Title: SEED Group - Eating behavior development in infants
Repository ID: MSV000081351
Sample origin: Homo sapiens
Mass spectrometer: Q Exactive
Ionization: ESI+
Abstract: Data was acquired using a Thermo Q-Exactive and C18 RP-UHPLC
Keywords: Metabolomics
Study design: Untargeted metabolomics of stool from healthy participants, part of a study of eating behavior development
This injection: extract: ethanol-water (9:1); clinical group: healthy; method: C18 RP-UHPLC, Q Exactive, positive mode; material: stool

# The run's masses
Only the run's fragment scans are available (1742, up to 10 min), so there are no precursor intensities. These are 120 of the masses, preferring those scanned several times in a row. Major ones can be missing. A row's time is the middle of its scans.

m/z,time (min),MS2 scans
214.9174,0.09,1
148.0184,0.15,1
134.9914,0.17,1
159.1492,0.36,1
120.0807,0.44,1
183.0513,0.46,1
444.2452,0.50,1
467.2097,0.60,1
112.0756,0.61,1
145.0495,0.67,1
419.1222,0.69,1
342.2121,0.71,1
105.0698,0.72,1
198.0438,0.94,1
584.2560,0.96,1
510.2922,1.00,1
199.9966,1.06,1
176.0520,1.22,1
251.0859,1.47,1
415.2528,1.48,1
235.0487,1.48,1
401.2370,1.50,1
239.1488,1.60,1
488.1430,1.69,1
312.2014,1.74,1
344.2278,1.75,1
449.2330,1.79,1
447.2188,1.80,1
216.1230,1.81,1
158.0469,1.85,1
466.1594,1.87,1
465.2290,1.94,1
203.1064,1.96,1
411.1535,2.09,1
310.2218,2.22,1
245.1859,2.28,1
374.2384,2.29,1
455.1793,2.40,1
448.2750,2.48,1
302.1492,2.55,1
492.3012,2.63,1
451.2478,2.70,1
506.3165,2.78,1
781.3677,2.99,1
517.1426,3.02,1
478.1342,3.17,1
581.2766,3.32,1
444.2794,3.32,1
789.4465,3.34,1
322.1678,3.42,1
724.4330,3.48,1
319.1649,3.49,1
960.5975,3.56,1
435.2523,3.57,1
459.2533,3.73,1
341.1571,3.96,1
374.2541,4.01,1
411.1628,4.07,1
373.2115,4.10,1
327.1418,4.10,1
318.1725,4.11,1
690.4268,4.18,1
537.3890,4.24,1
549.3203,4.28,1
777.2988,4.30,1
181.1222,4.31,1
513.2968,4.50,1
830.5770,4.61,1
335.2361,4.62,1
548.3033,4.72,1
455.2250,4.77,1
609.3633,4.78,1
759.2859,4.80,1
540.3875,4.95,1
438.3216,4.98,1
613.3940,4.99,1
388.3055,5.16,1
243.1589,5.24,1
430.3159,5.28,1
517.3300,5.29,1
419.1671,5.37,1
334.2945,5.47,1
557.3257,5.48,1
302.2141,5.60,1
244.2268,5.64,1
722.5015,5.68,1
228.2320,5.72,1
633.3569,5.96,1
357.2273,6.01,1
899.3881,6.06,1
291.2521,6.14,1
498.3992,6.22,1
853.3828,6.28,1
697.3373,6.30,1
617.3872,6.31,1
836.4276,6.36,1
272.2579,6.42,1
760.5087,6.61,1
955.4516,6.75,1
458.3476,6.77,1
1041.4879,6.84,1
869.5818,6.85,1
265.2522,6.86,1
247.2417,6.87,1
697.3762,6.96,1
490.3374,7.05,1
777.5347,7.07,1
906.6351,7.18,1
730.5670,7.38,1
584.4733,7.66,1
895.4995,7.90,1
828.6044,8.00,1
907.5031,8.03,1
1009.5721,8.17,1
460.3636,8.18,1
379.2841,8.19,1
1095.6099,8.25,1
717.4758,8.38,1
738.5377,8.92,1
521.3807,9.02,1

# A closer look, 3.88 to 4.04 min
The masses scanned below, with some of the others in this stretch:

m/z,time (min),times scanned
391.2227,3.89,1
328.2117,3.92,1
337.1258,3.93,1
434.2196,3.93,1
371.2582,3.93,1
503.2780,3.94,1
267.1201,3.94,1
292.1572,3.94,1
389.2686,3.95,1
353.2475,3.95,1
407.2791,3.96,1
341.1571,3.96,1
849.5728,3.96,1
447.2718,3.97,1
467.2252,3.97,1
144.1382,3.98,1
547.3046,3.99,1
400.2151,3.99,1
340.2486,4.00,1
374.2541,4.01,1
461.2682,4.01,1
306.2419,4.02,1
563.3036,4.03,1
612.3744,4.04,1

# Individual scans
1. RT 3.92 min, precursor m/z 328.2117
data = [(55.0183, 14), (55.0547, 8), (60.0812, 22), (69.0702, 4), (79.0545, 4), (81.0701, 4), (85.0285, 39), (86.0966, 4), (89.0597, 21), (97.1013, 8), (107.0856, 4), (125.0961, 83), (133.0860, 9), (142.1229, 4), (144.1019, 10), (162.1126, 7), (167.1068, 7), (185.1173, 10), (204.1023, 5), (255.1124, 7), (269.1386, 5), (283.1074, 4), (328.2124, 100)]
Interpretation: acylcarnitine; CAR 10:2;O; C17H29NO5; [M+H]+.
Peak assignments:
- 55.0183 C3H3O+
- 55.0547 C4H7+
- 60.0812 C3H10N+
- 69.0702 C5H9+
- 79.0545 C6H7+
- 81.0701 C6H9+
- 85.0285 C4H5O2+
- 86.0966 C5H12N+
- 97.1013 C7H13+
- 107.0856 C8H11+
- 125.0961 C8H13O+
- 142.1229 C8H16NO+ (C9H14O4 lost)
- 144.1019 C7H14NO2+ (C10H16O3 lost)
- 162.1126 C7H16NO3+ (C10H14O2 lost)
- 167.1068 C10H15O2+ (C7H15NO3 lost)
- 185.1173 C10H17O3+ (C7H13NO2 lost)
- 269.1386 C14H21O5+ (C3H9N lost)
- 328.2124 C17H30NO5+ (precursor)

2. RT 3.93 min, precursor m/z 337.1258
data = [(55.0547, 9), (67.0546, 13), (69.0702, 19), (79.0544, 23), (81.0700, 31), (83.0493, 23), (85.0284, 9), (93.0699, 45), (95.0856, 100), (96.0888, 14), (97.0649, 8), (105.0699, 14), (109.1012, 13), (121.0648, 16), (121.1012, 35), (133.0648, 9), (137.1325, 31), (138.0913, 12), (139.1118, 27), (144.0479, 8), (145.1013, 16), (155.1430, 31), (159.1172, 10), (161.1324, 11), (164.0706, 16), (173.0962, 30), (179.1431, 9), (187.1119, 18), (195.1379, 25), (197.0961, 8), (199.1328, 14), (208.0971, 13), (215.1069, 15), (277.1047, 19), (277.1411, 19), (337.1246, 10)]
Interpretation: Tentative composition C15H22NaO7+. Confidence 0.60.
Peak assignments:
- 55.0547 C4H7+
- 67.0546 C5H7+
- 69.0702 C5H9+
- 79.0544 C6H7+
- 81.0700 C6H9+
- 83.0493 C5H7O+
- 85.0284 C4H5O2+
- 93.0699 C7H9+
- 95.0856 C7H11+
- 97.0649 C6H9O+
- 105.0699 C8H9+
- 109.1012 C8H13+
- 121.0648 C8H9O+
- 121.1012 C9H13+
- 133.0648 C9H9O+
- 137.1325 C10H17+ (C5H5NaO7 lost)
- 139.1118 C9H15O+ (C6H7NaO6 lost)
- 145.1013 C11H13+ (C4H9NaO7 lost)
- 155.1430 C10H19O+ (C5H3NaO6 lost)
- 159.1172 C12H15+ (C3H7NaO7 lost)
- 161.1324 C12H17+ (C3H5NaO7 lost)
- 173.0962 C12H13O+
- 179.1431 C12H19O+ (C3H3NaO6 lost)
- 187.1119 C13H15O+
- 195.1379 C12H19O2+ (C3H3NaO5 lost)
- 197.0961 C14H13O+
- 199.1328 C11H19O3+ (C4H3NaO4 lost)
- 215.1069 C14H15O2+
- 277.1047 C13H18NaO5+ (C2H4O2 lost)
- 337.1246 C15H22NaO7+ (precursor)

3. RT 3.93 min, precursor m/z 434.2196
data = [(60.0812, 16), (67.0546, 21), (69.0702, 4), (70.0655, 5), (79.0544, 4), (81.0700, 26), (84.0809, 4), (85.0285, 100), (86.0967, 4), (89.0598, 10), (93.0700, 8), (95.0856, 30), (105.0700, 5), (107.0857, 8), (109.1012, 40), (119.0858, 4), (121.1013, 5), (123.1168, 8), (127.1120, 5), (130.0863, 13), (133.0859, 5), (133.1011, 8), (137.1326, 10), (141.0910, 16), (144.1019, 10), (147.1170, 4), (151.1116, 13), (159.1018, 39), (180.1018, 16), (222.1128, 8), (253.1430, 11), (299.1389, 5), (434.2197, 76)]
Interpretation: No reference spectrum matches. Formula candidates: C20H36NO7S+ 0.28. By mass alone: 159.1018 C8H15O3+, 151.1116 C10H15O+, 144.1019 C7H14NO2+, 141.0910 C8H13O2+, 137.1326 C10H17+, 130.0863 C6H12NO2+, 123.1168 C9H15+, 121.1013 C9H13+, 109.1012 C8H13+, 107.0857 C8H11+, 95.0856 C7H11+, 93.0700 C7H9+, 89.0598 C4H9O2+, 85.0285 C4H5O2+, 81.0700 C6H9+, 70.0655 C4H8N+, 67.0546 C5H7+, 60.0812 C3H10N+.

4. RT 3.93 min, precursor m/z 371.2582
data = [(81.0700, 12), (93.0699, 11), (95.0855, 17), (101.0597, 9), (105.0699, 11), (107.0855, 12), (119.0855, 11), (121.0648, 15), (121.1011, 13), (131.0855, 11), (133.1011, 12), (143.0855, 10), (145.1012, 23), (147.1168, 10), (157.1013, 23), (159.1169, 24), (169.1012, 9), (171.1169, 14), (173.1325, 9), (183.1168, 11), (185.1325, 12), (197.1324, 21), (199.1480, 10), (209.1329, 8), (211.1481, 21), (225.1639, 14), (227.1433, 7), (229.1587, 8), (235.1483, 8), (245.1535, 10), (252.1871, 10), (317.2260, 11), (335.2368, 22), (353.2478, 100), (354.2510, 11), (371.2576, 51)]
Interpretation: The ion is C24H35O3+. Confidence 1.00.
Peak assignments:
- 81.0700 C6H9+
- 93.0699 C7H9+
- 95.0855 C7H11+
- 101.0597 C5H9O2+
- 105.0699 C8H9+
- 107.0855 C8H11+
- 119.0855 C9H11+
- 121.0648 C8H9O+
- 121.1011 C9H13+
- 131.0855 C10H11+
- 143.0855 C11H11+
- 145.1012 C11H13+
- 147.1168 C11H15+
- 157.1013 C12H13+
- 159.1169 C12H15+
- 169.1012 C13H13+
- 171.1169 C13H15+
- 173.1325 C13H17+ (C11H18O3 lost)
- 183.1168 C14H15+ (C10H20O3 lost)
- 185.1325 C14H17+ (C10H18O3 lost)
- 197.1324 C15H17+ (C9H18O3 lost)
- 199.1480 C15H19+ (C9H16O3 lost)
- 209.1329 C16H17+ (C8H18O3 lost)
- 211.1481 C16H19+ (C8H16O3 lost)
- 225.1639 C17H21+ (C7H14O3 lost)
- 227.1433 C16H19O+ (C8H16O2 lost)
- 229.1587 C16H21O+ (C8H14O2 lost)
- 245.1535 C16H21O2+ (C8H14O lost)
- 252.1871 C19H24+•
- 317.2260 C24H29+ (3 H2O lost)
- 335.2368 C24H31O+ (2 H2O lost)
- 353.2478 C24H33O2+ (H2O lost)
- 371.2576 C24H35O3+ (precursor)

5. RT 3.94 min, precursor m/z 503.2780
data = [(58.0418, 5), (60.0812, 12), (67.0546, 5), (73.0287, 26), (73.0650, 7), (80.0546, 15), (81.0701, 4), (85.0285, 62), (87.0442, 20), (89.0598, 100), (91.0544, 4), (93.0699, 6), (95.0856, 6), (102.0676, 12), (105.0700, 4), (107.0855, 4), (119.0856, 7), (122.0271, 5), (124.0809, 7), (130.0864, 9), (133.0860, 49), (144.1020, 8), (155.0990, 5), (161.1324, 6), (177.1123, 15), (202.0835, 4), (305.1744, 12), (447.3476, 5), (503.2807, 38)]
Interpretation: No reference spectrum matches. Formula candidates: C24H43N2O7S+ 0.20. By mass alone: 161.1324 C12H17+, 144.1020 C7H14NO2+, 130.0864 C6H12NO2+, 119.0856 C9H11+, 95.0856 C7H11+, 93.0699 C7H9+, 89.0598 C4H9O2+, 87.0442 C4H7O2+, 85.0285 C4H5O2+, 73.0650 C4H9O+, 73.0287 C3H5O2+, 67.0546 C5H7+, 60.0812 C3H10N+.

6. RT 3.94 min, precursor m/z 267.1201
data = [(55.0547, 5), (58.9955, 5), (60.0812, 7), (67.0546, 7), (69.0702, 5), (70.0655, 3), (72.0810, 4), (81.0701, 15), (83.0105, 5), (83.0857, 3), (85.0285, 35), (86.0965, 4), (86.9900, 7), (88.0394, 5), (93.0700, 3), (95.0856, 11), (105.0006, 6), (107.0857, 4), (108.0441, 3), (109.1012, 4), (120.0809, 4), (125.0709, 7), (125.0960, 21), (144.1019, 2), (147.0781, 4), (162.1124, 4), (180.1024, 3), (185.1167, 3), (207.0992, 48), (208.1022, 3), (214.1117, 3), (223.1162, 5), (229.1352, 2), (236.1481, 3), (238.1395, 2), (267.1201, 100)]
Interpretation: Likely formula C12H20O5 ([M+Na]+, ion C12H20NaO5+). Another ion of the same compound would help confirm this. Confidence 0.84.
Peak assignments:
- 55.0547 C4H7+
- 67.0546 C5H7+
- 69.0702 C5H9+ (C7H11NaO5 lost)
- 81.0701 C6H9+ (C6H11NaO5 lost)
- 83.0105 C2H4NaO2+ (C10H16O3 lost)
- 83.0857 C6H11+ (C6H9NaO5 lost)
- 85.0285 C4H5O2+ (C8H15NaO3 lost)
- 93.0700 C7H9+ (C5H11NaO5 lost)
- 95.0856 C7H11+ (C5H9NaO5 lost)
- 107.0857 C8H11+ (C4H9NaO5 lost)
- 109.1012 C8H13+ (C4H7NaO5 lost)
- 125.0960 C8H13O+ (C4H7NaO4 lost)
- 147.0781 C8H12NaO+ (C4H8O4 lost)
- 185.1167 C10H17O3+ (C2H3NaO2 lost)
- 207.0992 C10H16NaO3+ (C2H4O2 lost)
- 267.1201 C12H20NaO5+ (precursor)

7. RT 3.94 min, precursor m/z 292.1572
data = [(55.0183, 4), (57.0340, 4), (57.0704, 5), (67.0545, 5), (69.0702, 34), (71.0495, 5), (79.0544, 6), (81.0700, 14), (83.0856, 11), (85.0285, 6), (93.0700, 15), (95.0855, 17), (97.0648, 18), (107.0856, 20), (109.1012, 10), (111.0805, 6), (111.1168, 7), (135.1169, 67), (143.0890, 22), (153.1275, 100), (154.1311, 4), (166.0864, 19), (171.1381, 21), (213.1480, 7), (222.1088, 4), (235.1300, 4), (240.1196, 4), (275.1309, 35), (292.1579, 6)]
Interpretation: The ion is C13H26NO4S+. Confidence 0.99. Class: Carboxylic acids and derivatives.
Peak assignments:
- 55.0183 C3H3O+
- 57.0340 C3H5O+
- 57.0704 C4H9+
- 67.0545 C5H7+
- 69.0702 C5H9+
- 71.0495 C4H7O+
- 79.0544 C6H7+
- 81.0700 C6H9+
- 83.0856 C6H11+
- 85.0285 C4H5O2+
- 93.0700 C7H9+
- 95.0855 C7H11+ (C6H15NO4S lost)
- 97.0648 C6H9O+ (C7H17NO3S lost)
- 107.0856 C8H11+
- 109.1012 C8H13+ (C5H13NO4S lost)
- 111.0805 C7H11O+ (C6H15NO3S lost)
- 111.1168 C8H15+ (C5H11NO4S lost)
- 135.1169 C10H15+
- 143.0890 C8H15S+ (C5H11NO4 lost)
- 153.1275 C10H17O+ (C3H9NO3S lost)
- 171.1381 C10H19O2+ (C3H7NO2S lost)
- 213.1480 C12H21O3+ (CH5NOS lost)
- 275.1309 C13H23O4S+ (NH3 lost)
- 292.1579 C13H26NO4S+ (precursor)

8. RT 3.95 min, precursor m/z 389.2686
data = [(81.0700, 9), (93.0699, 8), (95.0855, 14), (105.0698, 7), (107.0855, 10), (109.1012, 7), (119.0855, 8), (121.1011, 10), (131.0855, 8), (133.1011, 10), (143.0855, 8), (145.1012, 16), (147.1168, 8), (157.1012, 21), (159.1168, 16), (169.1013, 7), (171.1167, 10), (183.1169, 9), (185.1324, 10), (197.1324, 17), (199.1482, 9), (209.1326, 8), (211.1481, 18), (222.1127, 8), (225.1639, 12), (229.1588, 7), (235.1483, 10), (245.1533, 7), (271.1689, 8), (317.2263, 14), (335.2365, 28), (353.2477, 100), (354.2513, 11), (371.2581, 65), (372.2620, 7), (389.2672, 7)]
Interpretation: The ion is C24H37O4+. Confidence 1.00.
Peak assignments:
- 81.0700 C6H9+
- 93.0699 C7H9+
- 95.0855 C7H11+
- 105.0698 C8H9+
- 107.0855 C8H11+
- 109.1012 C8H13+
- 119.0855 C9H11+
- 121.1011 C9H13+
- 131.0855 C10H11+
- 143.0855 C11H11+
- 145.1012 C11H13+
- 147.1168 C11H15+
- 157.1012 C12H13+
- 159.1168 C12H15+
- 169.1013 C13H13+
- 171.1167 C13H15+
- 183.1169 C14H15+
- 185.1324 C14H17+
- 197.1324 C15H17+ (C9H20O4 lost)
- 199.1482 C15H19+ (C9H18O4 lost)
- 209.1326 C16H17+
- 211.1481 C16H19+ (C8H18O4 lost)
- 225.1639 C17H21+ (C7H16O4 lost)
- 229.1588 C16H21O+ (C8H16O3 lost)
- 245.1533 C16H21O2+ (C8H16O2 lost)
- 271.1689 C18H23O2+ (C6H14O2 lost)
- 317.2263 C24H29+
- 335.2365 C24H31O+ (3 H2O lost)
- 353.2477 C24H33O2+ (2 H2O lost)
- 371.2581 C24H35O3+ (H2O lost)
- 389.2672 C24H37O4+ (precursor)

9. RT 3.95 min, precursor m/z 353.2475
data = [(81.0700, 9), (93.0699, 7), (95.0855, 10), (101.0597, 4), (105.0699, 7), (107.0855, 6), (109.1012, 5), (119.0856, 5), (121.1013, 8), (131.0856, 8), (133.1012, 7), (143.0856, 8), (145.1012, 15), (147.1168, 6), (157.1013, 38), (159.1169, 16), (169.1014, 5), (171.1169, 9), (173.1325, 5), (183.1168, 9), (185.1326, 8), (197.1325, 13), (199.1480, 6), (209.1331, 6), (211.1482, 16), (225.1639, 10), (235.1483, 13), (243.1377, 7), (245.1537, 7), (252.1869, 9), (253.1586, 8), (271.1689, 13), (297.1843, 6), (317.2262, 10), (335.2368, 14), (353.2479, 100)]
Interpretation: The ion is C24H33O2+. May be an in-source fragment. Confidence 1.00.
Peak assignments:
- 81.0700 C6H9+
- 93.0699 C7H9+
- 95.0855 C7H11+
- 101.0597 C5H9O2+
- 105.0699 C8H9+
- 107.0855 C8H11+
- 109.1012 C8H13+
- 119.0856 C9H11+
- 121.1013 C9H13+
- 131.0856 C10H11+
- 143.0856 C11H11+
- 145.1012 C11H13+
- 147.1168 C11H15+
- 157.1013 C12H13+ (C12H20O2 lost)
- 159.1169 C12H15+ (C12H18O2 lost)
- 169.1014 C13H13+ (C11H20O2 lost)
- 171.1169 C13H15+ (C11H18O2 lost)
- 173.1325 C13H17+ (C11H16O2 lost)
- 183.1168 C14H15+ (C10H18O2 lost)
- 185.1326 C14H17+ (C10H16O2 lost)
- 197.1325 C15H17+ (C9H16O2 lost)
- 199.1480 C15H19+ (C9H14O2 lost)
- 209.1331 C16H17+ (C8H16O2 lost)
- 211.1482 C16H19+ (C8H14O2 lost)
- 225.1639 C17H21+ (C7H12O2 lost)
- 235.1483 C18H19+ (C6H14O2 lost)
- 243.1377 C16H19O2+ (C8H14 lost)
- 245.1537 C16H21O2+ (C8H12 lost)
- 252.1869 C19H24+•
- 253.1586 C18H21O+ (C6H12O lost)
- 271.1689 C18H23O2+ (C6H10 lost)
- 297.1843 C20H25O2+ (C4H8 lost)
- 317.2262 C24H29+ (2 H2O lost)
- 335.2368 C24H31O+ (H2O lost)
- 353.2479 C24H33O2+ (precursor)

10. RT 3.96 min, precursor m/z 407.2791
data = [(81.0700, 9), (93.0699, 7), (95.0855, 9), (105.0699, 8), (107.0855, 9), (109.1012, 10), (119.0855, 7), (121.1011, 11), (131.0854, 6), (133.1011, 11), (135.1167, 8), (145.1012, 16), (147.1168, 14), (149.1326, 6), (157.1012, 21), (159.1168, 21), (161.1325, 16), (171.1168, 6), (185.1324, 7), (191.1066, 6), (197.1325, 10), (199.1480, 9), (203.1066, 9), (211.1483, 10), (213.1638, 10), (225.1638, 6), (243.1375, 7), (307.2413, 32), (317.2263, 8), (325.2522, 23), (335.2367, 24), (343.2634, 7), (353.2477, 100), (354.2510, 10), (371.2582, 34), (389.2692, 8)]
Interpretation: Level 2: 3-alpha-7-beta-12-keto | C24H38O5 | [M+H]+ | O=C1CC2C(C(O)CC3CC(O)CCC32C)C2CCC(C(C)CCC(=O)O)C12C.
Peak assignments:
- 81.0700 C6H9+
- 93.0699 C7H9+
- 95.0855 C7H11+
- 105.0699 C8H9+
- 107.0855 C8H11+
- 109.1012 C8H13+
- 119.0855 C9H11+
- 121.1011 C9H13+
- 131.0854 C10H11+
- 135.1167 C10H15+
- 145.1012 C11H13+
- 147.1168 C11H15+
- 149.1326 C11H17+
- 157.1012 C12H13+
- 159.1168 C12H15+
- 161.1325 C12H17+
- 171.1168 C13H15+
- 185.1324 C14H17+
- 191.1066 C12H15O2+
- 197.1325 C15H17+
- 199.1480 C15H19+
- 211.1483 C16H19+
- 213.1638 C16H21+ (C8H18O5 lost)
- 307.2413 C23H31+
- 317.2263 C24H29+
- 325.2522 C23H33O+
- 335.2367 C24H31O+
- 343.2634 C23H35O2+ (CH2O2 + H2O lost)
- 353.2477 C24H33O2+ (3 H2O lost)
- 371.2582 C24H35O3+ (2 H2O lost)
- 389.2692 C24H37O4+ (H2O lost)

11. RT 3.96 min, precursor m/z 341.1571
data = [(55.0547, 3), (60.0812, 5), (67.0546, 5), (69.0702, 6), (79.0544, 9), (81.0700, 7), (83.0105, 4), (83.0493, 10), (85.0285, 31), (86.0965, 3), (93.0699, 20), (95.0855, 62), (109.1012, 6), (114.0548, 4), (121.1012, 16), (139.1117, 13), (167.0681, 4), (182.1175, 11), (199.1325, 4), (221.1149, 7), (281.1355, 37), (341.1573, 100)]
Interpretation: Likely formula C15H26O7 ([M+Na]+, ion C15H26NaO7+). Confidence 0.97.
Peak assignments:
- 55.0547 C4H7+
- 67.0546 C5H7+
- 69.0702 C5H9+
- 79.0544 C6H7+
- 81.0700 C6H9+
- 83.0105 C2H4NaO2+
- 83.0493 C5H7O+
- 85.0285 C4H5O2+
- 93.0699 C7H9+
- 95.0855 C7H11+
- 109.1012 C8H13+
- 121.1012 C9H13+
- 139.1117 C9H15O+
- 167.0681 C7H12NaO3+ (C8H14O4 lost)
- 199.1325 C11H19O3+ (C4H7NaO4 lost)
- 221.1149 C11H18NaO3+ (C4H8O4 lost)
- 281.1355 C13H22NaO5+ (C2H4O2 lost)
- 341.1573 C15H26NaO7+ (precursor)

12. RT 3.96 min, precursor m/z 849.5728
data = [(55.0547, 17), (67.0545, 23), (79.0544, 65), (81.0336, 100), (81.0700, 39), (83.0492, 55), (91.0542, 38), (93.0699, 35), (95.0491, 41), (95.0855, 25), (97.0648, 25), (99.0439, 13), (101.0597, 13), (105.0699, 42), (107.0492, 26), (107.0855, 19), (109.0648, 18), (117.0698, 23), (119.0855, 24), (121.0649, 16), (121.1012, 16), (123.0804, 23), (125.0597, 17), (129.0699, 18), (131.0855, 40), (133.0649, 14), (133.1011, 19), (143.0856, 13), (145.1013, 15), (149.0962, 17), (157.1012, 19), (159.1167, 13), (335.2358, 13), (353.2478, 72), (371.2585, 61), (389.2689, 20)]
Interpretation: Tentative composition C48H81O12+. Confidence 0.78.
Peak assignments:
- 55.0547 C4H7+
- 67.0545 C5H7+
- 79.0544 C6H7+
- 81.0336 C5H5O+
- 81.0700 C6H9+
- 83.0492 C5H7O+
- 91.0542 C7H7+
- 93.0699 C7H9+
- 95.0491 C6H7O+
- 95.0855 C7H11+
- 97.0648 C6H9O+
- 99.0439 C5H7O2+
- 101.0597 C5H9O2+
- 105.0699 C8H9+
- 107.0492 C7H7O+
- 107.0855 C8H11+
- 109.0648 C7H9O+
- 117.0698 C9H9+
- 119.0855 C9H11+
- 121.0649 C8H9O+
- 121.1012 C9H13+
- 123.0804 C8H11O+
- 125.0597 C7H9O2+
- 129.0699 C10H9+
- 131.0855 C10H11+
- 133.0649 C9H9O+
- 143.0856 C11H11+
- 145.1013 C11H13+
- 149.0962 C10H13O+
- 157.1012 C12H13+
- 159.1167 C12H15+
- 335.2358 C24H31O+
- 353.2478 C24H33O2+
- 371.2585 C24H35O3+
- 389.2689 C24H37O4+

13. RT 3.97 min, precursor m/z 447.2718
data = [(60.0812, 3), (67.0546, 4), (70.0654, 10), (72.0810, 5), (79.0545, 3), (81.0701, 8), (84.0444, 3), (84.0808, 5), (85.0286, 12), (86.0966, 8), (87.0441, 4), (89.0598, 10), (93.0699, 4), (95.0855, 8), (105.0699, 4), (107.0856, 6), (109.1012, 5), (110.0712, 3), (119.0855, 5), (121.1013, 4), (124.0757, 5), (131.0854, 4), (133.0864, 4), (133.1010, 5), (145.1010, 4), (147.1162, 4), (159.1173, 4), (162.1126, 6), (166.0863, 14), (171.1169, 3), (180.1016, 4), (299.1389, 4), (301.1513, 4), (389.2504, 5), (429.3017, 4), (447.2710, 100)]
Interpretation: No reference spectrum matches. Formula: undetermined. By mass alone: 171.1169 C13H15+, 162.1126 C7H16NO3+, 159.1173 C12H15+, 147.1162 C11H15+, 145.1010 C11H13+, 131.0854 C10H11+, 124.0757 C7H10NO+, 121.1013 C9H13+, 119.0855 C9H11+, 110.0712 C5H8N3+, 109.1012 C8H13+, 107.0856 C8H11+, 105.0699 C8H9+, 95.0855 C7H11+, 93.0699 C7H9+, 89.0598 C4H9O2+, 87.0441 C4H7O2+, 86.0966 C5H12N+, 85.0286 C4H5O2+, 84.0808 C5H10N+, 84.0444 C4H6NO+, 81.0701 C6H9+, 79.0545 C6H7+, 72.0810 C4H10N+, 70.0654 C4H8N+, 67.0546 C5H7+, 60.0812 C3H10N+.

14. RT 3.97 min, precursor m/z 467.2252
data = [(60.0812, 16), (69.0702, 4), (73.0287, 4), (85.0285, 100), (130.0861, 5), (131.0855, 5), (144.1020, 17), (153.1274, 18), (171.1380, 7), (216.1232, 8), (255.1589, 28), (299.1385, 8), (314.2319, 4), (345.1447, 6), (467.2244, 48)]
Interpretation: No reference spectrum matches. Formula: undetermined. By mass alone: 171.1380 C10H19O2+, 153.1274 C10H17O+, 144.1020 C7H14NO2+, 85.0285 C4H5O2+, 60.0812 C3H10N+.

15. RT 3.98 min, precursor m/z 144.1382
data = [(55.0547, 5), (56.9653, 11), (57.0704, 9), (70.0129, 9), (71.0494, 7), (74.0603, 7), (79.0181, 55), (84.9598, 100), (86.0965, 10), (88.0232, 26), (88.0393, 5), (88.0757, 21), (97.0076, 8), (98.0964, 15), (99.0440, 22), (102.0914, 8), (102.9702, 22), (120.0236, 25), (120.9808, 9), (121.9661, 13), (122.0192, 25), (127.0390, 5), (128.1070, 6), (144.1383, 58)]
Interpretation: Likely formula C8H17NO ([M+H]+, ion C8H18NO+). Some main peaks are unassigned, so the spectrum may be mixed.

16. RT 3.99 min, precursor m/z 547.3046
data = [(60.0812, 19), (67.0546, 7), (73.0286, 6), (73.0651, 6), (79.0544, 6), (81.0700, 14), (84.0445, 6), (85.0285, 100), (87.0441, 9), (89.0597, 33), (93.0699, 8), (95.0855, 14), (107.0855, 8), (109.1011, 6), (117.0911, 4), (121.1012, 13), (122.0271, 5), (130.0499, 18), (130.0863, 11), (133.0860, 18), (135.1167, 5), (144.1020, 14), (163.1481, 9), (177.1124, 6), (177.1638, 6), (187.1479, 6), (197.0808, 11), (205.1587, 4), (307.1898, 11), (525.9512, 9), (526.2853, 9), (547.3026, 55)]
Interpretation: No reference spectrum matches. Formula candidates: C26H47N2O8S+ 0.51. Under C26H47N2O8S+: peaks explained: 307.1898 C18H27O4+, 205.1587 C14H21O+, 197.0808 C10H13O4+, 187.1479 C14H19+, 177.1638 C13H21+, 177.1124 C8H17O4+, 163.1481 C12H19+, 144.1020 C7H14NO2+, 135.1167 C10H15+, 130.0863 C6H12NO2+, 130.0499 C5H8NO3+, 122.0271 C3H8NO2S+, 121.1012 C9H13+, 117.0911 C6H13O2+, 109.1011 C8H13+, 107.0855 C8H11+, 95.0855 C7H11+, 93.0699 C7H9+, 89.0597 C4H9O2+, 87.0441 C4H7O2+, 85.0285 C4H5O2+, 84.0445 C4H6NO+, 81.0700 C6H9+, 79.0544 C6H7+, 73.0651 C4H9O+, 73.0286 C3H5O2+, 67.0546 C5H7+, 60.0812 C3H10N+.

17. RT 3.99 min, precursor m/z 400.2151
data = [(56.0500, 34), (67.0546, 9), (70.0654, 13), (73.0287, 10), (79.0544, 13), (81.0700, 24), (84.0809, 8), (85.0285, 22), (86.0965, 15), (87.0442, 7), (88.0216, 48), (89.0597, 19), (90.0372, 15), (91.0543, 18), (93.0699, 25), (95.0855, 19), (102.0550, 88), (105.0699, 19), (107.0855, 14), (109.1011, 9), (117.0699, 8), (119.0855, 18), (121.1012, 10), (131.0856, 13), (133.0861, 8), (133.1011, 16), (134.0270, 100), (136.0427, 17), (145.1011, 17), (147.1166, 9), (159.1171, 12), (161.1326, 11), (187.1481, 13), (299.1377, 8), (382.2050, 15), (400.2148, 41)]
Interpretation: Precursor ion composition C20H34NO5S+; no structure assigned.
Peak assignments:
- 56.0500 C3H6N+
- 67.0546 C5H7+
- 70.0654 C4H8N+
- 73.0287 C3H5O2+
- 79.0544 C6H7+
- 81.0700 C6H9+
- 84.0809 C5H10N+
- 85.0285 C4H5O2+
- 86.0965 C5H12N+
- 87.0442 C4H7O2+
- 88.0216 C3H6NS+
- 90.0372 C3H8NS+
- 91.0543 C7H7+
- 93.0699 C7H9+
- 95.0855 C7H11+
- 102.0550 C4H8NO2+
- 105.0699 C8H9+
- 107.0855 C8H11+
- 109.1011 C8H13+
- 117.0699 C9H9+
- 119.0855 C9H11+
- 121.1012 C9H13+
- 131.0856 C10H11+
- 134.0270 C4H8NO2S+
- 136.0427 C4H10NO2S+
- 145.1011 C11H13+
- 147.1166 C11H15+
- 159.1171 C12H15+
- 161.1326 C12H17+
- 187.1481 C14H19+
- 382.2050 C20H32NO4S+ (H2O lost)
- 400.2148 C20H34NO5S+ (precursor)

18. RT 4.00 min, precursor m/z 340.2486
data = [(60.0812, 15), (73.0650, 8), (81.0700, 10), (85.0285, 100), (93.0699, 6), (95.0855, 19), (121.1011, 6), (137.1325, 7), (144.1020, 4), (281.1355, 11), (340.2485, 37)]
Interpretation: acylcarnitine; CAR 12:2; C19H33NO4; [M+H]+.
Peak assignments:
- 60.0812 C3H10N+
- 73.0650 C4H9O+
- 81.0700 C6H9+
- 85.0285 C4H5O2+
- 93.0699 C7H9+
- 95.0855 C7H11+
- 121.1011 C9H13+
- 137.1325 C10H17+
- 144.1020 C7H14NO2+ (C12H20O2 lost)
- 340.2485 C19H34NO4+ (precursor)

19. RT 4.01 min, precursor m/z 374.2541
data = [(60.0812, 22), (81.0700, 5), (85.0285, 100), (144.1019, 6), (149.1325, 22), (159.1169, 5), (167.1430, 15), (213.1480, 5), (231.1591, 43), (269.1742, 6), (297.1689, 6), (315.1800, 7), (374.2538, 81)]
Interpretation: Fragments are those of a acylcarnitine. Mass fits CAR 12:1;O2, C19H35NO6, as [M+H]+.
Peak assignments:
- 60.0812 C3H10N+
- 81.0700 C6H9+
- 85.0285 C4H5O2+
- 144.1019 C7H14NO2+
- 149.1325 C11H17+
- 159.1169 C12H15+
- 167.1430 C11H19O+
- 213.1480 C12H21O3+ (C7H15NO3 lost)
- 231.1591 C12H23O4+ (C7H13NO2 lost)
- 269.1742 C15H25O4+ (C4H11NO2 lost)
- 297.1689 C16H25O5+
- 315.1800 C16H27O6+ (C3H9N lost)
- 374.2538 C19H36NO6+ (precursor)

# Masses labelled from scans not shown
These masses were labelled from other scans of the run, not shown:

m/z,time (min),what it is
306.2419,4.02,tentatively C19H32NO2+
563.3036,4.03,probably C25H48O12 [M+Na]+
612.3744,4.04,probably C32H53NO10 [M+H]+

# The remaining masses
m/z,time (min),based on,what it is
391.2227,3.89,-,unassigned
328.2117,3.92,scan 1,"CAR 10:2;O, C17H29NO5 [M+H]+"
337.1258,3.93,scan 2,tentatively C15H22NaO7+
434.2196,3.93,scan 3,unassigned
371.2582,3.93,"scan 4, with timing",probably [M+H-2H2O]+ of the molecule that gives 407.2791 (putatively 3-alpha-7-beta-12-keto)
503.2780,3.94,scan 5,unassigned
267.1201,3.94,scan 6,probably C12H20O5 [M+Na]+
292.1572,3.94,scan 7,C13H26NO4S+
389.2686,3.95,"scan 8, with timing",probably [M+H-H2O]+ of the molecule that gives 407.2791 (putatively 3-alpha-7-beta-12-keto)
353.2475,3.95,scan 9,C24H33O2+
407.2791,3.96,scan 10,"putatively 3-alpha-7-beta-12-keto, C24H38O5 [M+H]+"
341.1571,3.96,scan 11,probably C15H26O7 [M+Na]+
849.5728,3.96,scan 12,tentatively C48H81O12+
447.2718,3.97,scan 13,unassigned
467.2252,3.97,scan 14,unassigned
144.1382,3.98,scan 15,probably C8H17NO [M+H]+ (the spectrum may be mixed)
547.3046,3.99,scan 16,unassigned
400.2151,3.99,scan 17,C20H34NO5S+
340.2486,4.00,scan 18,"CAR 12:2, C19H33NO4 [M+H]+"
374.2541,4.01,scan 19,"CAR 12:1;O2, C19H35NO6 [M+H]+"
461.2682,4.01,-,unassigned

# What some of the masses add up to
- At 3.96 min, 3 masses probably come from one molecule, putatively 3-alpha-7-beta-12-keto (C24H38O5): 407.2791 [M+H]+, 389.2686 [M+H-H2O]+ and 371.2582 [M+H-2H2O]+.